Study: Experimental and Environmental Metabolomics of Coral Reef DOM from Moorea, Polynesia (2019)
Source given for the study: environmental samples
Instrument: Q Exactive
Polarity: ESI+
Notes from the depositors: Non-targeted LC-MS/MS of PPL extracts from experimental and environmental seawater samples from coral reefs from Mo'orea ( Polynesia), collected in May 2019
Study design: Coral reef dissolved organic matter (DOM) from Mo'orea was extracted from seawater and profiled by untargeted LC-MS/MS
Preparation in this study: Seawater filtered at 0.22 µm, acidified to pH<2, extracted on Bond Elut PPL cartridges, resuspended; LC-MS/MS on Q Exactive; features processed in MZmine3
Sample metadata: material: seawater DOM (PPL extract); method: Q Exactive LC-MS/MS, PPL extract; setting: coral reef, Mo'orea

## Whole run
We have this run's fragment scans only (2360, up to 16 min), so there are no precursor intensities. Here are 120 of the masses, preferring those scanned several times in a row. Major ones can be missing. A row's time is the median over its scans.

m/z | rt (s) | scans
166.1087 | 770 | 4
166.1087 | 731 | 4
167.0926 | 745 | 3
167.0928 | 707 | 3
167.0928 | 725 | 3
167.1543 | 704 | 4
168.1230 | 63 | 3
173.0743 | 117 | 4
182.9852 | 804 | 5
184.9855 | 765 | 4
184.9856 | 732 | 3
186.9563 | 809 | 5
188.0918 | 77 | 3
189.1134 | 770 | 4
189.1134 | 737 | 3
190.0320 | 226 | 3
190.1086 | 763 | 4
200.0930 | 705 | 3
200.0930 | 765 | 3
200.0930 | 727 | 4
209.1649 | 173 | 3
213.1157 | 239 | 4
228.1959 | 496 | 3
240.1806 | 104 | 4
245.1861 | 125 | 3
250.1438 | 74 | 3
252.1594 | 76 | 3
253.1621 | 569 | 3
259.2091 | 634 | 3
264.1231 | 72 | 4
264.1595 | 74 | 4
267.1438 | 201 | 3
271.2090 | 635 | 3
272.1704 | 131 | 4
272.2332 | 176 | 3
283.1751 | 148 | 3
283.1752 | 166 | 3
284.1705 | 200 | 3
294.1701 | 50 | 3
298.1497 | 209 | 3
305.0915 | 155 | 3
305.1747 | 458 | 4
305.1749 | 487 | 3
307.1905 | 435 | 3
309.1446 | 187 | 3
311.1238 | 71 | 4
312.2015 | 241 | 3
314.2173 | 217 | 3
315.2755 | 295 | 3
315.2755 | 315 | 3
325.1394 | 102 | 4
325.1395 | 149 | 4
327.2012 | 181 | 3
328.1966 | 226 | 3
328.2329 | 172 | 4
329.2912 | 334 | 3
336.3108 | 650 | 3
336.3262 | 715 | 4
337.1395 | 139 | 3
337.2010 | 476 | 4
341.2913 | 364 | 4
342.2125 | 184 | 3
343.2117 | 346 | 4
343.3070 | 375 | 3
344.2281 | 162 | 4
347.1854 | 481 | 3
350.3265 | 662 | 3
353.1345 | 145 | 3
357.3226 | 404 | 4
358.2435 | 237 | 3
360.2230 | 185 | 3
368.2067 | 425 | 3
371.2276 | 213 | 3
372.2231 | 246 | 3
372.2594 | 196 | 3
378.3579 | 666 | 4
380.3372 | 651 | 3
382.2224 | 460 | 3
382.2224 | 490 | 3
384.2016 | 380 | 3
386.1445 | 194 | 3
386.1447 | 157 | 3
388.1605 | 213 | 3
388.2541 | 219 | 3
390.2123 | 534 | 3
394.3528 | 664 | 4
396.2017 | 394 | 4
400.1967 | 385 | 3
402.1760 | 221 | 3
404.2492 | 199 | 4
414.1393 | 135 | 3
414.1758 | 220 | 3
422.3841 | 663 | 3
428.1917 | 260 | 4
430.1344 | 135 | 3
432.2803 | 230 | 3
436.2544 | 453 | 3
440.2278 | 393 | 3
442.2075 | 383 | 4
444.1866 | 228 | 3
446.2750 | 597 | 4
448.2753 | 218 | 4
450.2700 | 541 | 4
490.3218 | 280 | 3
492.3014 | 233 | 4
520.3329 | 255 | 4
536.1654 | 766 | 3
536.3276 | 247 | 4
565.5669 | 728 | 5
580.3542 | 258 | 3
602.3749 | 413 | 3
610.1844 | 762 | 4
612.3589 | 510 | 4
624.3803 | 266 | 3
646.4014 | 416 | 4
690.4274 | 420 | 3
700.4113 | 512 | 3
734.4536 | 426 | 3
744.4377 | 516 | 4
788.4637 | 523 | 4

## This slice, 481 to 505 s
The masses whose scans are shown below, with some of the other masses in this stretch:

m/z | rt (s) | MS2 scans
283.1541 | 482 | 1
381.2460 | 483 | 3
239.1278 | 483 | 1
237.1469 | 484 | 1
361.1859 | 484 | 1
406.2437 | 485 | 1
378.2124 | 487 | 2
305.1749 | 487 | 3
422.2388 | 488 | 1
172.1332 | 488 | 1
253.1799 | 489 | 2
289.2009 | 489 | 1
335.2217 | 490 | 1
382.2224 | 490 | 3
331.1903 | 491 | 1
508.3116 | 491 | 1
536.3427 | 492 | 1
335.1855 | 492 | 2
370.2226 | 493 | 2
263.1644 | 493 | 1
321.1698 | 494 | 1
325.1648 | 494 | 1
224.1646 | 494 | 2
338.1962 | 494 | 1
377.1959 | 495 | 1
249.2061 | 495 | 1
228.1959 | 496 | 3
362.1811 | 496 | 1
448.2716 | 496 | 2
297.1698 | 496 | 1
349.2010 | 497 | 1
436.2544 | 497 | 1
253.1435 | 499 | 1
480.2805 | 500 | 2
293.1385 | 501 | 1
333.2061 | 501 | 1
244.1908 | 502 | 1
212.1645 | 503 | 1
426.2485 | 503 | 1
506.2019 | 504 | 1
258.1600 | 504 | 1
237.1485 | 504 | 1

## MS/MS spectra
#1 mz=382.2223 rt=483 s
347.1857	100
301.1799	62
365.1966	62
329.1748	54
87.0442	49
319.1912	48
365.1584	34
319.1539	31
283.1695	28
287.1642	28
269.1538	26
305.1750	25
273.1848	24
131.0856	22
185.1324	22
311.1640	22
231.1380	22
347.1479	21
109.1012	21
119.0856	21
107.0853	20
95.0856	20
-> Ion C20H32NO6+, likely [M+NH4]+ of C20H28O6; structure open. (p = 0.97).
Annotated peaks:
m/z 87.0442 C4H7O2+
m/z 95.0856 C7H11+
m/z 107.0853 C8H11+
m/z 109.1012 C8H13+
m/z 119.0856 C9H11+
m/z 131.0856 C10H11+
m/z 185.1324 C14H17+ loss of C6H15NO6
m/z 231.1380 C15H19O2+ loss of C5H13NO4
m/z 269.1538 C18H21O2+
m/z 273.1848 C18H25O2+ loss of C2H7NO4
m/z 283.1695 C19H23O2+
m/z 287.1642 C18H23O3+
m/z 301.1799 C19H25O3+
m/z 305.1750 C18H25O4+ loss of C2H7NO2
m/z 311.1640 C20H23O3+
m/z 319.1539 C18H23O5+
m/z 319.1912 C19H27O4+ loss of CH5NO2
m/z 329.1748 C20H25O4+ loss of 2 H2O + NH3
m/z 347.1857 C20H27O5+ loss of H2O + NH3
m/z 365.1966 C20H29O6+ loss of NH3

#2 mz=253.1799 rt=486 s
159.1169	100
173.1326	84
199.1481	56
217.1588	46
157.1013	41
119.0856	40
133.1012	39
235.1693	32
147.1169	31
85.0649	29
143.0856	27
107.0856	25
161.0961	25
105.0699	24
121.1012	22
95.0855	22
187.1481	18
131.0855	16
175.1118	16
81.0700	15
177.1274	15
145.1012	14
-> Ion C15H25O3+, likely [M+H]+ of C15H24O3; structure open. (p = 0.84).
Annotated peaks:
m/z 81.0700 C6H9+ loss of C9H16O3
m/z 85.0649 C5H9O+ loss of C10H16O2
m/z 95.0855 C7H11+ loss of C8H14O3
m/z 105.0699 C8H9+ loss of C7H16O3
m/z 107.0856 C8H11+ loss of C7H14O3
m/z 119.0856 C9H11+ loss of C6H14O3
m/z 121.1012 C9H13+ loss of C6H12O3
m/z 131.0855 C10H11+
m/z 133.1012 C10H13+ loss of C5H12O3
m/z 147.1169 C11H15+ loss of C4H10O3
m/z 157.1013 C12H13+
m/z 159.1169 C12H15+
m/z 173.1326 C13H17+
m/z 175.1118 C12H15O+
m/z 177.1274 C12H17O+ loss of C3H8O2
m/z 187.1481 C14H19+
m/z 199.1481 C15H19+ loss of 3 H2O
m/z 217.1588 C15H21O+ loss of 2 H2O
m/z 235.1693 C15H23O2+ loss of H2O

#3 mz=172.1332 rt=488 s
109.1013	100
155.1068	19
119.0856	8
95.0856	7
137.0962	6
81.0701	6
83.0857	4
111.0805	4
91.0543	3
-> Ion C9H18NO2+, likely [M+NH4]+ of C9H14O2; structure open. (p = 0.83).
Annotated peaks:
m/z 81.0701 C6H9+ loss of C3H9NO2
m/z 83.0857 C6H11+ loss of C3H7NO2
m/z 95.0856 C7H11+ loss of C2H7NO2
m/z 109.1013 C8H13+ loss of CH5NO2
m/z 119.0856 C9H11+ loss of 2 H2O + NH3
m/z 137.0962 C9H13O+ loss of H2O + NH3
m/z 155.1068 C9H15O2+ loss of NH3

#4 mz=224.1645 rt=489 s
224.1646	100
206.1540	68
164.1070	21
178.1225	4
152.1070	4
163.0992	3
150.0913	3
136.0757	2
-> Ion C13H22NO2+, likely [M+H]+ of C13H21NO2; structure open. (p = 0.86).
Annotated peaks:
m/z 150.0913 C9H12NO+ loss of C4H10O
m/z 152.1070 C9H14NO+ loss of C4H8O
m/z 164.1070 C10H14NO+ loss of C3H8O
m/z 178.1225 C11H16NO+ loss of C2H6O
m/z 206.1540 C13H20NO+ loss of H2O
m/z 224.1646 C13H22NO2+ (precursor)

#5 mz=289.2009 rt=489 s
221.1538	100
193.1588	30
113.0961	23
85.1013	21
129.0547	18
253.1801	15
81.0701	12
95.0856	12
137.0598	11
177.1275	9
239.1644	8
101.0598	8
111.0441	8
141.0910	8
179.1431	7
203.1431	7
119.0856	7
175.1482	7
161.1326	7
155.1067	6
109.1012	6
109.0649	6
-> Ion C15H29O5+, likely [M+H]+ of C15H28O5; structure open. (p = 1.00).
Annotated peaks:
m/z 81.0701 C6H9+
m/z 85.1013 C6H13+
m/z 95.0856 C7H11+ loss of C8H18O5
m/z 101.0598 C5H9O2+ loss of C10H20O3
m/z 109.0649 C7H9O+
m/z 109.1012 C8H13+ loss of C7H16O5
m/z 111.0441 C6H7O2+
m/z 113.0961 C7H13O+ loss of C8H16O4
m/z 119.0856 C9H11+
m/z 129.0547 C6H9O3+ loss of C9H20O2
m/z 137.0598 C8H9O2+
m/z 141.0910 C8H13O2+ loss of C7H16O3
m/z 155.1067 C9H15O2+ loss of C6H14O3
m/z 161.1326 C12H17+
m/z 175.1482 C13H19+
m/z 177.1275 C12H17O+
m/z 179.1431 C12H19O+
m/z 193.1588 C13H21O+
m/z 203.1431 C14H19O+
m/z 221.1538 C14H21O2+
m/z 239.1644 C14H23O3+
m/z 253.1801 C15H25O3+ loss of 2 H2O

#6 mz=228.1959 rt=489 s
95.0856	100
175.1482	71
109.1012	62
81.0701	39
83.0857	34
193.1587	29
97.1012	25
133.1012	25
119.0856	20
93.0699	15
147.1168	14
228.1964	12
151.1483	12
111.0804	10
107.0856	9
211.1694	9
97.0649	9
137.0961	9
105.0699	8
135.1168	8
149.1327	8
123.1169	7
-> Composition C13H26NO2+; not identified further. (p = 1.00).
Annotated peaks:
m/z 81.0701 C6H9+ loss of C7H17NO2
m/z 83.0857 C6H11+ loss of C7H15NO2
m/z 93.0699 C7H9+
m/z 95.0856 C7H11+ loss of C6H15NO2
m/z 97.0649 C6H9O+ loss of C7H17NO
m/z 97.1012 C7H13+ loss of C6H13NO2
m/z 105.0699 C8H9+
m/z 107.0856 C8H11+
m/z 109.1012 C8H13+ loss of C5H13NO2
m/z 111.0804 C7H11O+ loss of C6H15NO
m/z 119.0856 C9H11+
m/z 123.1169 C9H15+ loss of C4H11NO2
m/z 133.1012 C10H13+
m/z 135.1168 C10H15+
m/z 147.1168 C11H15+
m/z 149.1327 C11H17+
m/z 151.1483 C11H19+ loss of C2H7NO2
m/z 175.1482 C13H19+ loss of 2 H2O + NH3
m/z 193.1587 C13H21O+ loss of H2O + NH3
m/z 211.1694 C13H23O2+ loss of NH3
m/z 228.1964 C13H26NO2+ (precursor)

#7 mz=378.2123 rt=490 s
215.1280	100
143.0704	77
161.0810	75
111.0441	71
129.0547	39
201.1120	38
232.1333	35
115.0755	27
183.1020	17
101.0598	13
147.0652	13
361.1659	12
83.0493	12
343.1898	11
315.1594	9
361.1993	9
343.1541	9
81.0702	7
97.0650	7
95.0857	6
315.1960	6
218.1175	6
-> Composition C17H32NO8+; not identified further. (p = 1.00). Class: Carboxylic acids and derivatives.
Annotated peaks:
m/z 81.0702 C6H9+
m/z 83.0493 C5H7O+
m/z 95.0857 C7H11+
m/z 97.0650 C6H9O+
m/z 101.0598 C5H9O2+
m/z 111.0441 C6H7O2+
m/z 115.0755 C6H11O2+
m/z 129.0547 C6H9O3+
m/z 143.0704 C7H11O3+
m/z 147.0652 C6H11O4+
m/z 161.0810 C7H13O4+
m/z 183.1020 C10H15O3+ loss of C7H17NO5
m/z 201.1120 C10H17O4+ loss of C7H15NO4
m/z 215.1280 C11H19O4+ loss of C6H13NO4
m/z 232.1333 C14H18NO2+

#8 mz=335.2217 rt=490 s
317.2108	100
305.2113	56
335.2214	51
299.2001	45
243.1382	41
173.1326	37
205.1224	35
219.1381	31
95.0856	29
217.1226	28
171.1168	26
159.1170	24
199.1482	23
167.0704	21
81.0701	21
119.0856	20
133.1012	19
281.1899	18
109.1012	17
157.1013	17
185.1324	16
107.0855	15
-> Ion C20H31O4+, likely [M+H]+ of C20H30O4; structure open. (p = 0.83).
Annotated peaks:
m/z 81.0701 C6H9+
m/z 95.0856 C7H11+
m/z 107.0855 C8H11+
m/z 109.1012 C8H13+
m/z 119.0856 C9H11+
m/z 133.1012 C10H13+
m/z 157.1013 C12H13+ loss of C8H18O4
m/z 159.1170 C12H15+ loss of C8H16O4
m/z 167.0704 C9H11O3+ loss of C11H20O
m/z 171.1168 C13H15+ loss of C7H16O4
m/z 173.1326 C13H17+ loss of C7H14O4
m/z 185.1324 C14H17+ loss of C6H14O4
m/z 199.1482 C15H19+ loss of C5H12O4
m/z 205.1224 C13H17O2+ loss of C7H14O2
m/z 217.1226 C14H17O2+ loss of C6H14O2
m/z 219.1381 C14H19O2+ loss of C6H12O2
m/z 281.1899 C20H25O+ loss of 3 H2O
m/z 299.2001 C20H27O2+ loss of 2 H2O
m/z 305.2113 C19H29O3+ loss of CH2O
m/z 317.2108 C20H29O3+ loss of H2O
m/z 335.2214 C20H31O4+ (precursor)

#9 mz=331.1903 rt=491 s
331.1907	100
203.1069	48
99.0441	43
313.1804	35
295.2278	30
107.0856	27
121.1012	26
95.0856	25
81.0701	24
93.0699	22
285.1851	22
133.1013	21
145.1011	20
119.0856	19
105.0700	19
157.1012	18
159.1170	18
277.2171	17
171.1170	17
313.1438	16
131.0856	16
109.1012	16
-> Composition C20H27O4+; not identified further. (p = 0.99).
Annotated peaks:
m/z 81.0701 C6H9+
m/z 93.0699 C7H9+
m/z 95.0856 C7H11+
m/z 99.0441 C5H7O2+
m/z 105.0700 C8H9+
m/z 107.0856 C8H11+
m/z 109.1012 C8H13+
m/z 119.0856 C9H11+
m/z 121.1012 C9H13+
m/z 131.0856 C10H11+
m/z 133.1013 C10H13+ loss of C10H14O4
m/z 145.1011 C11H13+ loss of C9H14O4
m/z 157.1012 C12H13+ loss of C8H14O4
m/z 159.1170 C12H15+ loss of C8H12O4
m/z 171.1170 C13H15+ loss of C7H12O4
m/z 203.1069 C13H15O2+ loss of C7H12O2
m/z 285.1851 C19H25O2+ loss of CH2O2
m/z 313.1804 C20H25O3+ loss of H2O
m/z 331.1907 C20H27O4+ (precursor)

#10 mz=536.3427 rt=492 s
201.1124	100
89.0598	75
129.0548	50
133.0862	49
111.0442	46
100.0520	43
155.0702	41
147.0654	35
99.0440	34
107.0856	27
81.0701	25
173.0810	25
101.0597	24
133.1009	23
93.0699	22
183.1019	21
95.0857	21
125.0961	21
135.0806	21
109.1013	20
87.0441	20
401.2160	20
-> Ion C26H50NO10+, likely [M+NH4]+ of C26H46O10; structure open. (p = 0.79).
Annotated peaks:
m/z 81.0701 C6H9+
m/z 87.0441 C4H7O2+
m/z 89.0598 C4H9O2+
m/z 93.0699 C7H9+
m/z 95.0857 C7H11+
m/z 99.0440 C5H7O2+
m/z 101.0597 C5H9O2+
m/z 107.0856 C8H11+
m/z 109.1013 C8H13+
m/z 111.0442 C6H7O2+
m/z 125.0961 C8H13O+
m/z 129.0548 C6H9O3+
m/z 133.0862 C6H13O3+
m/z 133.1009 C10H13+
m/z 135.0806 C9H11O+
m/z 147.0654 C6H11O4+
m/z 155.0702 C8H11O3+
m/z 173.0810 C8H13O4+
m/z 183.1019 C10H15O3+
m/z 201.1124 C10H17O4+

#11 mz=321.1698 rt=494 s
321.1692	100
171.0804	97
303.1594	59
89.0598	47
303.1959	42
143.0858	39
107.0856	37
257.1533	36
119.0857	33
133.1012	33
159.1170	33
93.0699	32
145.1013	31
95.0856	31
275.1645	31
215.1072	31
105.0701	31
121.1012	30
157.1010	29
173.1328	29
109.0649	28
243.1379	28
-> Composition C18H25O5+; not identified further. (p = 0.98).
Annotated peaks:
m/z 93.0699 C7H9+
m/z 95.0856 C7H11+
m/z 105.0701 C8H9+
m/z 107.0856 C8H11+
m/z 109.0649 C7H9O+
m/z 119.0857 C9H11+
m/z 121.1012 C9H13+
m/z 133.1012 C10H13+ loss of C8H12O5
m/z 143.0858 C11H11+ loss of C7H14O5
m/z 145.1013 C11H13+ loss of C7H12O5
m/z 157.1010 C12H13+ loss of C6H12O5
m/z 159.1170 C12H15+ loss of C6H10O5
m/z 171.0804 C12H11O+ loss of C6H14O4
m/z 173.1328 C13H17+ loss of C5H8O5
m/z 215.1072 C14H15O2+ loss of C4H10O3
m/z 243.1379 C16H19O2+ loss of C2H6O3
m/z 257.1533 C17H21O2+ loss of CH2O2 + H2O
m/z 275.1645 C17H23O3+ loss of CH2O2
m/z 303.1594 C18H23O4+ loss of H2O
m/z 321.1692 C18H25O5+ (precursor)

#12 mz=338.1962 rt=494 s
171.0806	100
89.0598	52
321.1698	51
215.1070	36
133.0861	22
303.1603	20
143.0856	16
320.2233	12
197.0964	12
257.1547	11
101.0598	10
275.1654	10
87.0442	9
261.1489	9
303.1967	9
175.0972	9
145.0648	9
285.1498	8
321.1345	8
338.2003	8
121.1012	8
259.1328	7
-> Ion C18H28NO5+, likely [M+NH4]+ of C18H24O5; structure open. (p = 0.94).
Structure candidates for C18H24O5 [M+NH4]+, most likely first:
2-[2-[2-(2-naphthalen-2-yloxyethoxy)ethoxy]ethoxy]ethanol, OCCOCCOCCOCCOc1ccc2ccccc2c1, p=0.35
OCCOCCOCCOCCOc1cccc2ccccc12 (in silico), p=0.09
not listed, p=0.56
Annotated peaks:
m/z 87.0442 C4H7O2+
m/z 101.0598 C5H9O2+
m/z 121.1012 C9H13+
m/z 143.0856 C11H11+ loss of C7H17NO5
m/z 145.0648 C10H9O+ loss of C8H19NO4
m/z 171.0806 C12H11O+
m/z 175.0972 C8H15O4+ loss of C10H13NO
m/z 257.1547 C17H21O2+
m/z 259.1328 C16H19O3+
m/z 261.1489 C16H21O3+ loss of C2H7NO2
m/z 321.1698 C18H25O5+ loss of NH3
m/z 338.2003 C18H28NO5+ (precursor)

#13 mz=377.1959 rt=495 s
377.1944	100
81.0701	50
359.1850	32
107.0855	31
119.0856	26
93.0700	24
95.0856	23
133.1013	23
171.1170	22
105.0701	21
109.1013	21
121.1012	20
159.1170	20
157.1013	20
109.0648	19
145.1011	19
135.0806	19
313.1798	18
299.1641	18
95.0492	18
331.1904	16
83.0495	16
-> Composition C21H29O6+; not identified further. (p = 1.00).
Annotated peaks:
m/z 81.0701 C6H9+
m/z 83.0495 C5H7O+
m/z 93.0700 C7H9+
m/z 95.0492 C6H7O+
m/z 95.0856 C7H11+
m/z 105.0701 C8H9+
m/z 107.0855 C8H11+
m/z 109.0648 C7H9O+
m/z 109.1013 C8H13+
m/z 119.0856 C9H11+
m/z 121.1012 C9H13+
m/z 133.1013 C10H13+
m/z 135.0806 C9H11O+
m/z 145.1011 C11H13+
m/z 157.1013 C12H13+
m/z 159.1170 C12H15+
m/z 171.1170 C13H15+
m/z 299.1641 C19H23O3+ loss of C2H6O3
m/z 313.1798 C20H25O3+ loss of CH2O2 + H2O
m/z 331.1904 C20H27O4+ loss of CH2O2
m/z 359.1850 C21H27O5+ loss of H2O
m/z 377.1944 C21H29O6+ (precursor)

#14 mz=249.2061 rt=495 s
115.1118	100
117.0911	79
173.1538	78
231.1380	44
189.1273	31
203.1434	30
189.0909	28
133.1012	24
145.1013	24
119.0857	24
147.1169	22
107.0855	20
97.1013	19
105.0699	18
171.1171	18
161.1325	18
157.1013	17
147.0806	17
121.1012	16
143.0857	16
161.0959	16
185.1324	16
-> Ion C13H29O4+, likely [M+H]+ of C13H28O4; structure open. (p = 0.97). Class: Organooxygen compounds.
Annotated peaks:
m/z 97.1013 C7H13+
m/z 105.0699 C8H9+
m/z 107.0855 C8H11+
m/z 115.1118 C7H15O+ loss of C6H14O3
m/z 117.0911 C6H13O2+ loss of C7H16O2
m/z 119.0857 C9H11+
m/z 121.1012 C9H13+
m/z 133.1012 C10H13+
m/z 147.1169 C11H15+
m/z 161.1325 C12H17+
m/z 173.1538 C10H21O2+ loss of C3H8O2

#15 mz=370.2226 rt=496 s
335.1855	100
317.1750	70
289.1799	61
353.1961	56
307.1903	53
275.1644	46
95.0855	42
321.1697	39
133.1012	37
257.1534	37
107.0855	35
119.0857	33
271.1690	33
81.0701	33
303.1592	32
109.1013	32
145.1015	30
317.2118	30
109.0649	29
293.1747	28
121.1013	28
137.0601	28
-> Ion C19H32NO6+, likely [M+NH4]+ of C19H28O6; structure open. (p = 0.97).
Annotated peaks:
m/z 81.0701 C6H9+
m/z 95.0855 C7H11+
m/z 107.0855 C8H11+
m/z 109.0649 C7H9O+
m/z 109.1013 C8H13+
m/z 119.0857 C9H11+
m/z 121.1013 C9H13+
m/z 133.1012 C10H13+
m/z 137.0601 C8H9O2+
m/z 145.1015 C11H13+
m/z 257.1534 C17H21O2+
m/z 271.1690 C18H23O2+
m/z 275.1644 C17H23O3+
m/z 289.1799 C18H25O3+
m/z 293.1747 C17H25O4+ loss of C2H7NO2
m/z 303.1592 C18H23O4+
m/z 307.1903 C18H27O4+ loss of CH5NO2
m/z 317.1750 C19H25O4+ loss of 2 H2O + NH3
m/z 321.1697 C18H25O5+
m/z 335.1855 C19H27O5+ loss of H2O + NH3
m/z 353.1961 C19H29O6+ loss of NH3

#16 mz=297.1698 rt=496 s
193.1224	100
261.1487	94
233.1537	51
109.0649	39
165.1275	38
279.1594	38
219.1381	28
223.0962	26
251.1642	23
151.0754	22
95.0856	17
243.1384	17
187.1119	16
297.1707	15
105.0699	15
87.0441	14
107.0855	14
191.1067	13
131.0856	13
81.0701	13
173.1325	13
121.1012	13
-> Composition C16H25O5+; not identified further. (p = 0.99).
Annotated peaks:
m/z 81.0701 C6H9+
m/z 87.0441 C4H7O2+
m/z 95.0856 C7H11+
m/z 105.0699 C8H9+ loss of C8H16O5
m/z 107.0855 C8H11+ loss of C8H14O5
m/z 109.0649 C7H9O+ loss of C9H16O4
m/z 121.1012 C9H13+ loss of C7H12O5
m/z 131.0856 C10H11+ loss of C6H14O5
m/z 151.0754 C9H11O2+ loss of C7H14O3
m/z 165.1275 C11H17O+ loss of C5H8O4
m/z 173.1325 C13H17+ loss of C3H8O5
m/z 187.1119 C13H15O+
m/z 191.1067 C12H15O2+ loss of C4H10O3
m/z 193.1224 C12H17O2+ loss of C4H8O3
m/z 219.1381 C14H19O2+ loss of C2H6O3
m/z 223.0962 C12H15O4+ loss of C4H10O
m/z 233.1537 C15H21O2+ loss of CH2O2 + H2O
m/z 243.1384 C16H19O2+ loss of 3 H2O
m/z 251.1642 C15H23O3+ loss of CH2O2
m/z 261.1487 C16H21O3+ loss of 2 H2O
m/z 279.1594 C16H23O4+ loss of H2O
m/z 297.1707 C16H25O5+ (precursor)

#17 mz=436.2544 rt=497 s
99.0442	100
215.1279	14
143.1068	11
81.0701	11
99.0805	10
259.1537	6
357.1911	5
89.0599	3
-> Ion C20H38NO9+, likely [M+NH4]+ of C20H34O9; structure open. (p = 0.97).
Annotated peaks:
m/z 81.0701 C6H9+
m/z 99.0442 C5H7O2+
m/z 99.0805 C6H11O+
m/z 143.1068 C8H15O2+
m/z 215.1279 C11H19O4+
m/z 259.1537 C13H23O5+ loss of C7H15NO4
m/z 357.1911 C18H29O7+

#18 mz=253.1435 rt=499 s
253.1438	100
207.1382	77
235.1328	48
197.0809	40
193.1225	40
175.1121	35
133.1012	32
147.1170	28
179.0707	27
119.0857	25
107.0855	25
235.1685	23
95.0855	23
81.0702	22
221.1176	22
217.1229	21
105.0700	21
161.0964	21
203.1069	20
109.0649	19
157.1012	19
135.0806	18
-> Ion C14H21O4+, likely [M+H]+ of C14H20O4; structure open. (p = 0.84).
Annotated peaks:
m/z 81.0702 C6H9+ loss of C8H12O4
m/z 95.0855 C7H11+ loss of C7H10O4
m/z 105.0700 C8H9+ loss of C6H12O4
m/z 107.0855 C8H11+ loss of C6H10O4
m/z 109.0649 C7H9O+ loss of C7H12O3
m/z 119.0857 C9H11+ loss of C5H10O4
m/z 133.1012 C10H13+ loss of C4H8O4
m/z 135.0806 C9H11O+ loss of C5H10O3
m/z 147.1170 C11H15+ loss of C3H6O4
m/z 157.1012 C12H13+
m/z 161.0964 C11H13O+ loss of C3H8O3
m/z 175.1121 C12H15O+ loss of C2H6O3
m/z 179.0707 C10H11O3+ loss of C4H10O
m/z 193.1225 C12H17O2+ loss of C2H4O2
m/z 197.0809 C10H13O4+ loss of C4H8
m/z 203.1069 C13H15O2+
m/z 207.1382 C13H19O2+ loss of CH2O2
m/z 217.1229 C14H17O2+ loss of 2 H2O
m/z 221.1176 C13H17O3+ loss of CH4O
m/z 235.1328 C14H19O3+ loss of H2O
m/z 253.1438 C14H21O4+ (precursor)

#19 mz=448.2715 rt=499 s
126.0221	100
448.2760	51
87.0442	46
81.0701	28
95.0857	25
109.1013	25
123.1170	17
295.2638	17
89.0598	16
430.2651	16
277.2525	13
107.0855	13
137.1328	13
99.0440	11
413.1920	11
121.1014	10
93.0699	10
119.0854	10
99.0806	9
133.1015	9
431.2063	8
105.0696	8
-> By mass alone: 137.1328 C10H17+, 133.1015 C10H13+, 123.1170 C9H15+, 121.1014 C9H13+, 119.0854 C9H11+, 109.1013 C8H13+, 107.0855 C8H11+, 105.0696 C8H9+, 99.0806 C6H11O+, 99.0440 C5H7O2+, 95.0857 C7H11+, 93.0699 C7H9+, 89.0598 C4H9O2+, 87.0442 C4H7O2+, 81.0701 C6H9+. Tentative formulas, best first: C22H42NO6S+, score 0.19.

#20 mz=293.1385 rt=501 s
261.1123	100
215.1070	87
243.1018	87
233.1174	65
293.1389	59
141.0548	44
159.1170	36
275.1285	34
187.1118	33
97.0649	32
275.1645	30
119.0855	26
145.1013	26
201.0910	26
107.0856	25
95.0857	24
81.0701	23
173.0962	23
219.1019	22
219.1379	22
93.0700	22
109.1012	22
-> Composition C16H21O5+; not identified further. (p = 1.00).
Annotated peaks:
m/z 81.0701 C6H9+
m/z 93.0700 C7H9+
m/z 95.0857 C7H11+ loss of C9H10O5
m/z 97.0649 C6H9O+ loss of C10H12O4
m/z 107.0856 C8H11+ loss of C8H10O5
m/z 109.1012 C8H13+ loss of C8H8O5
m/z 119.0855 C9H11+ loss of C7H10O5
m/z 141.0548 C7H9O3+ loss of C9H12O2
m/z 145.1013 C11H13+ loss of C5H8O5
m/z 159.1170 C12H15+ loss of C4H6O5
m/z 173.0962 C12H13O+ loss of C4H8O4
m/z 187.1118 C13H15O+ loss of C3H6O4
m/z 201.0910 C13H13O2+ loss of C3H8O3
m/z 215.1070 C14H15O2+ loss of C2H6O3
m/z 219.1019 C13H15O3+ loss of C3H6O2
m/z 219.1379 C14H19O2+ loss of C2H2O3
m/z 233.1174 C14H17O3+ loss of C2H4O2
m/z 243.1018 C15H15O3+
m/z 261.1123 C15H17O4+ loss of CH4O
m/z 275.1285 C16H19O4+ loss of H2O
m/z 293.1389 C16H21O5+ (precursor)

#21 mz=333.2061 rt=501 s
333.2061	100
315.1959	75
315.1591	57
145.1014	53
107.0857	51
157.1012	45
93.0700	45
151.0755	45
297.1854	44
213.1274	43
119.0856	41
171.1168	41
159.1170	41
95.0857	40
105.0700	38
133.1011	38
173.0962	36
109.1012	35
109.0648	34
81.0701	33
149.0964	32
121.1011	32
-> Composition C20H29O4+; not identified further. (p = 1.00).
Annotated peaks:
m/z 81.0701 C6H9+
m/z 93.0700 C7H9+
m/z 95.0857 C7H11+
m/z 105.0700 C8H9+
m/z 107.0857 C8H11+
m/z 109.0648 C7H9O+
m/z 109.1012 C8H13+
m/z 119.0856 C9H11+
m/z 121.1011 C9H13+
m/z 133.1011 C10H13+
m/z 145.1014 C11H13+ loss of C9H16O4
m/z 149.0964 C10H13O+ loss of C10H16O3
m/z 151.0755 C9H11O2+ loss of C11H18O2
m/z 157.1012 C12H13+ loss of C8H16O4
m/z 159.1170 C12H15+ loss of C8H14O4
m/z 171.1168 C13H15+ loss of C7H14O4
m/z 173.0962 C12H13O+ loss of C8H16O3
m/z 213.1274 C15H17O+ loss of C5H12O3
m/z 297.1854 C20H25O2+ loss of 2 H2O
m/z 315.1959 C20H27O3+ loss of H2O
m/z 333.2061 C20H29O4+ (precursor)

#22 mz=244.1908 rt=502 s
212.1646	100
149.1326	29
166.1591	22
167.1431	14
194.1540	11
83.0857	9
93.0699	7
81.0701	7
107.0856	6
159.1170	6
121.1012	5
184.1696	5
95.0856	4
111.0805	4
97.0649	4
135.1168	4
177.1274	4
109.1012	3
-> Ion C13H26NO3+, likely [M+H]+ of C13H25NO3; structure open. (p = 1.00). Class: Fatty Acyls.
Annotated peaks:
m/z 81.0701 C6H9+ loss of C7H17NO3
m/z 83.0857 C6H11+ loss of C7H15NO3
m/z 93.0699 C7H9+
m/z 95.0856 C7H11+ loss of C6H15NO3
m/z 97.0649 C6H9O+ loss of C7H17NO2
m/z 107.0856 C8H11+
m/z 111.0805 C7H11O+ loss of C6H15NO2
m/z 121.1012 C9H13+
m/z 135.1168 C10H15+
m/z 149.1326 C11H17+
m/z 159.1170 C12H15+
m/z 166.1591 C11H20N+ loss of C2H6O3
m/z 167.1431 C11H19O+ loss of C2H7NO2
m/z 184.1696 C11H22NO+ loss of C2H4O2
m/z 194.1540 C12H20NO+
m/z 212.1646 C12H22NO2+ loss of CH4O

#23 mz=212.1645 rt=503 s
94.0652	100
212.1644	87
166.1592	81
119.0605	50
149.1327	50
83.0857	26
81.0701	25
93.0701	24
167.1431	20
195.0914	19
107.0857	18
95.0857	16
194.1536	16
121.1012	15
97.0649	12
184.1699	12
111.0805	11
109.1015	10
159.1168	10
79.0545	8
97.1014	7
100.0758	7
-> Composition C12H22NO2+; not identified further. (p = 1.00).
Structure candidates, most likely first:
azacyclotridecane-2,13-dione, O=C1CCCCCCCCCCC(=O)N1 as [M+H]+, p=0.16
12-amino-12-oxododecanoic acid, NC(=O)CCCCCCCCCCC(=O)O as [M+H-H2O]+ (in silico), p=0.09
not listed, p=0.75
Annotated peaks:
m/z 79.0545 C6H7+ loss of C6H15NO2
m/z 81.0701 C6H9+ loss of C6H13NO2
m/z 83.0857 C6H11+ loss of C6H11NO2
m/z 93.0701 C7H9+ loss of C5H13NO2
m/z 94.0652 C6H8N+ loss of C6H14O2
m/z 95.0857 C7H11+ loss of C5H11NO2
m/z 97.0649 C6H9O+ loss of C6H13NO
m/z 97.1014 C7H13+ loss of C5H9NO2
m/z 100.0758 C5H10NO+ loss of C7H12O
m/z 107.0857 C8H11+ loss of C4H11NO2
m/z 109.1015 C8H13+ loss of C4H9NO2
m/z 111.0805 C7H11O+ loss of C5H11NO
m/z 121.1012 C9H13+ loss of C3H9NO2
m/z 149.1327 C11H17+ loss of CH5NO2
m/z 159.1168 C12H15+ loss of 2 H2O + NH3
m/z 166.1592 C11H20N+ loss of CH2O2
m/z 167.1431 C11H19O+ loss of CH3NO
m/z 184.1699 C11H22NO+ loss of CO
m/z 194.1536 C12H20NO+ loss of H2O
m/z 212.1644 C12H22NO2+ (precursor)

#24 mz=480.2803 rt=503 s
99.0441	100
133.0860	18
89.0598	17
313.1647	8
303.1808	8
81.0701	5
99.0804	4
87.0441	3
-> Ion C22H42NO10+, likely [M+NH4]+ of C22H38O10; structure open. (p = 0.95).
Annotated peaks:
m/z 81.0701 C6H9+
m/z 89.0598 C4H9O2+
m/z 99.0441 C5H7O2+
m/z 99.0804 C6H11O+
m/z 133.0860 C6H13O3+
m/z 303.1808 C15H27O6+ loss of C7H15NO4

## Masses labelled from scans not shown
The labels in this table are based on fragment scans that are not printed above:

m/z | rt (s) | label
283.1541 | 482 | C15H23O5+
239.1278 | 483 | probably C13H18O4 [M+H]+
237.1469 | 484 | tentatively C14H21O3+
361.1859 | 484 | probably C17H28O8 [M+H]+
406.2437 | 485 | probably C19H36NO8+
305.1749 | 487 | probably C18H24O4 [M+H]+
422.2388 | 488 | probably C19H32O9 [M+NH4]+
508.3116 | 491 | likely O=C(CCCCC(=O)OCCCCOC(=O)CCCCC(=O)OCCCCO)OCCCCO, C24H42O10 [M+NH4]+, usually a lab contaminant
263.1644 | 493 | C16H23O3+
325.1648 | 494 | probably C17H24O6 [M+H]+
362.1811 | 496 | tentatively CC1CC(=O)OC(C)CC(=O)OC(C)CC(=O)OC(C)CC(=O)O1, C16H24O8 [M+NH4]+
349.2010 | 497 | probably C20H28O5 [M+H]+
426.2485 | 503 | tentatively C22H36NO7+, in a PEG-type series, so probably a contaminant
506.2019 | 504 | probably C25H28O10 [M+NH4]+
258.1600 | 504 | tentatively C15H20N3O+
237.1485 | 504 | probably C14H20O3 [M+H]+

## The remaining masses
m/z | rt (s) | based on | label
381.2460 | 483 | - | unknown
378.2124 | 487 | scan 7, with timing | probably [M+NH4]+ of the molecule that gives 361.1859 (C17H28O8)
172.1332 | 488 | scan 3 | probably C9H14O2 [M+NH4]+
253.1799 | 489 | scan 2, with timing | probably [M+H-2H2O]+ of the molecule that gives 289.2009 (C15H28O5)
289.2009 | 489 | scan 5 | probably C15H28O5 [M+H]+
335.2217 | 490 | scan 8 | probably C20H30O4 [M+H]+
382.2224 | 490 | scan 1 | probably C20H28O6 [M+NH4]+, in a PEG-type series, so probably a contaminant
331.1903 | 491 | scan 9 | C20H27O4+
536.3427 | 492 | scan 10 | probably C26H46O10 [M+NH4]+
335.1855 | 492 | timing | probably [M+H-H2O]+ of the molecule that gives 370.2226 (C19H28O6)
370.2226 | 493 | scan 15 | probably C19H28O6 [M+NH4]+
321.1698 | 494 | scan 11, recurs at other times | C18H25O5+ (perhaps background, or a peak's tail)
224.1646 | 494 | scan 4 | probably C13H21NO2 [M+H]+
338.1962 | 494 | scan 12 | probably C18H24O5 [M+NH4]+, in a PEG-type series, so probably a contaminant
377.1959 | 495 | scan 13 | C21H29O6+
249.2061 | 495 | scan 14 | probably C13H28O4 [M+H]+
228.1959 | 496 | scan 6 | C13H26NO2+
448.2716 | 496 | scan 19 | unknown
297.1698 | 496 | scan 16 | C16H25O5+
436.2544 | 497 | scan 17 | probably C20H34O9 [M+NH4]+
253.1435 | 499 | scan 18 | probably C14H20O4 [M+H]+
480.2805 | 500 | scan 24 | probably C22H38O10 [M+NH4]+
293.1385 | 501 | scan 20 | C16H21O5+
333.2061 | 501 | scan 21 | C20H29O4+
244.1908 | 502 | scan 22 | probably C13H25NO3 [M+H]+
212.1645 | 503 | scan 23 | C12H22NO2+

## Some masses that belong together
- At 484 s, 2 masses probably come from one molecule, C17H28O8: 361.1859 [M+H]+ and 378.2124 [M+NH4]+.
- At 489 s, 2 masses probably come from one molecule, C15H28O5: 289.2009 [M+H]+ and 253.1799 [M+H-2H2O]+.
- At 493 s, 2 masses probably come from one molecule, C19H28O6: 370.2226 [M+NH4]+ and 335.1855 [M+H-H2O]+.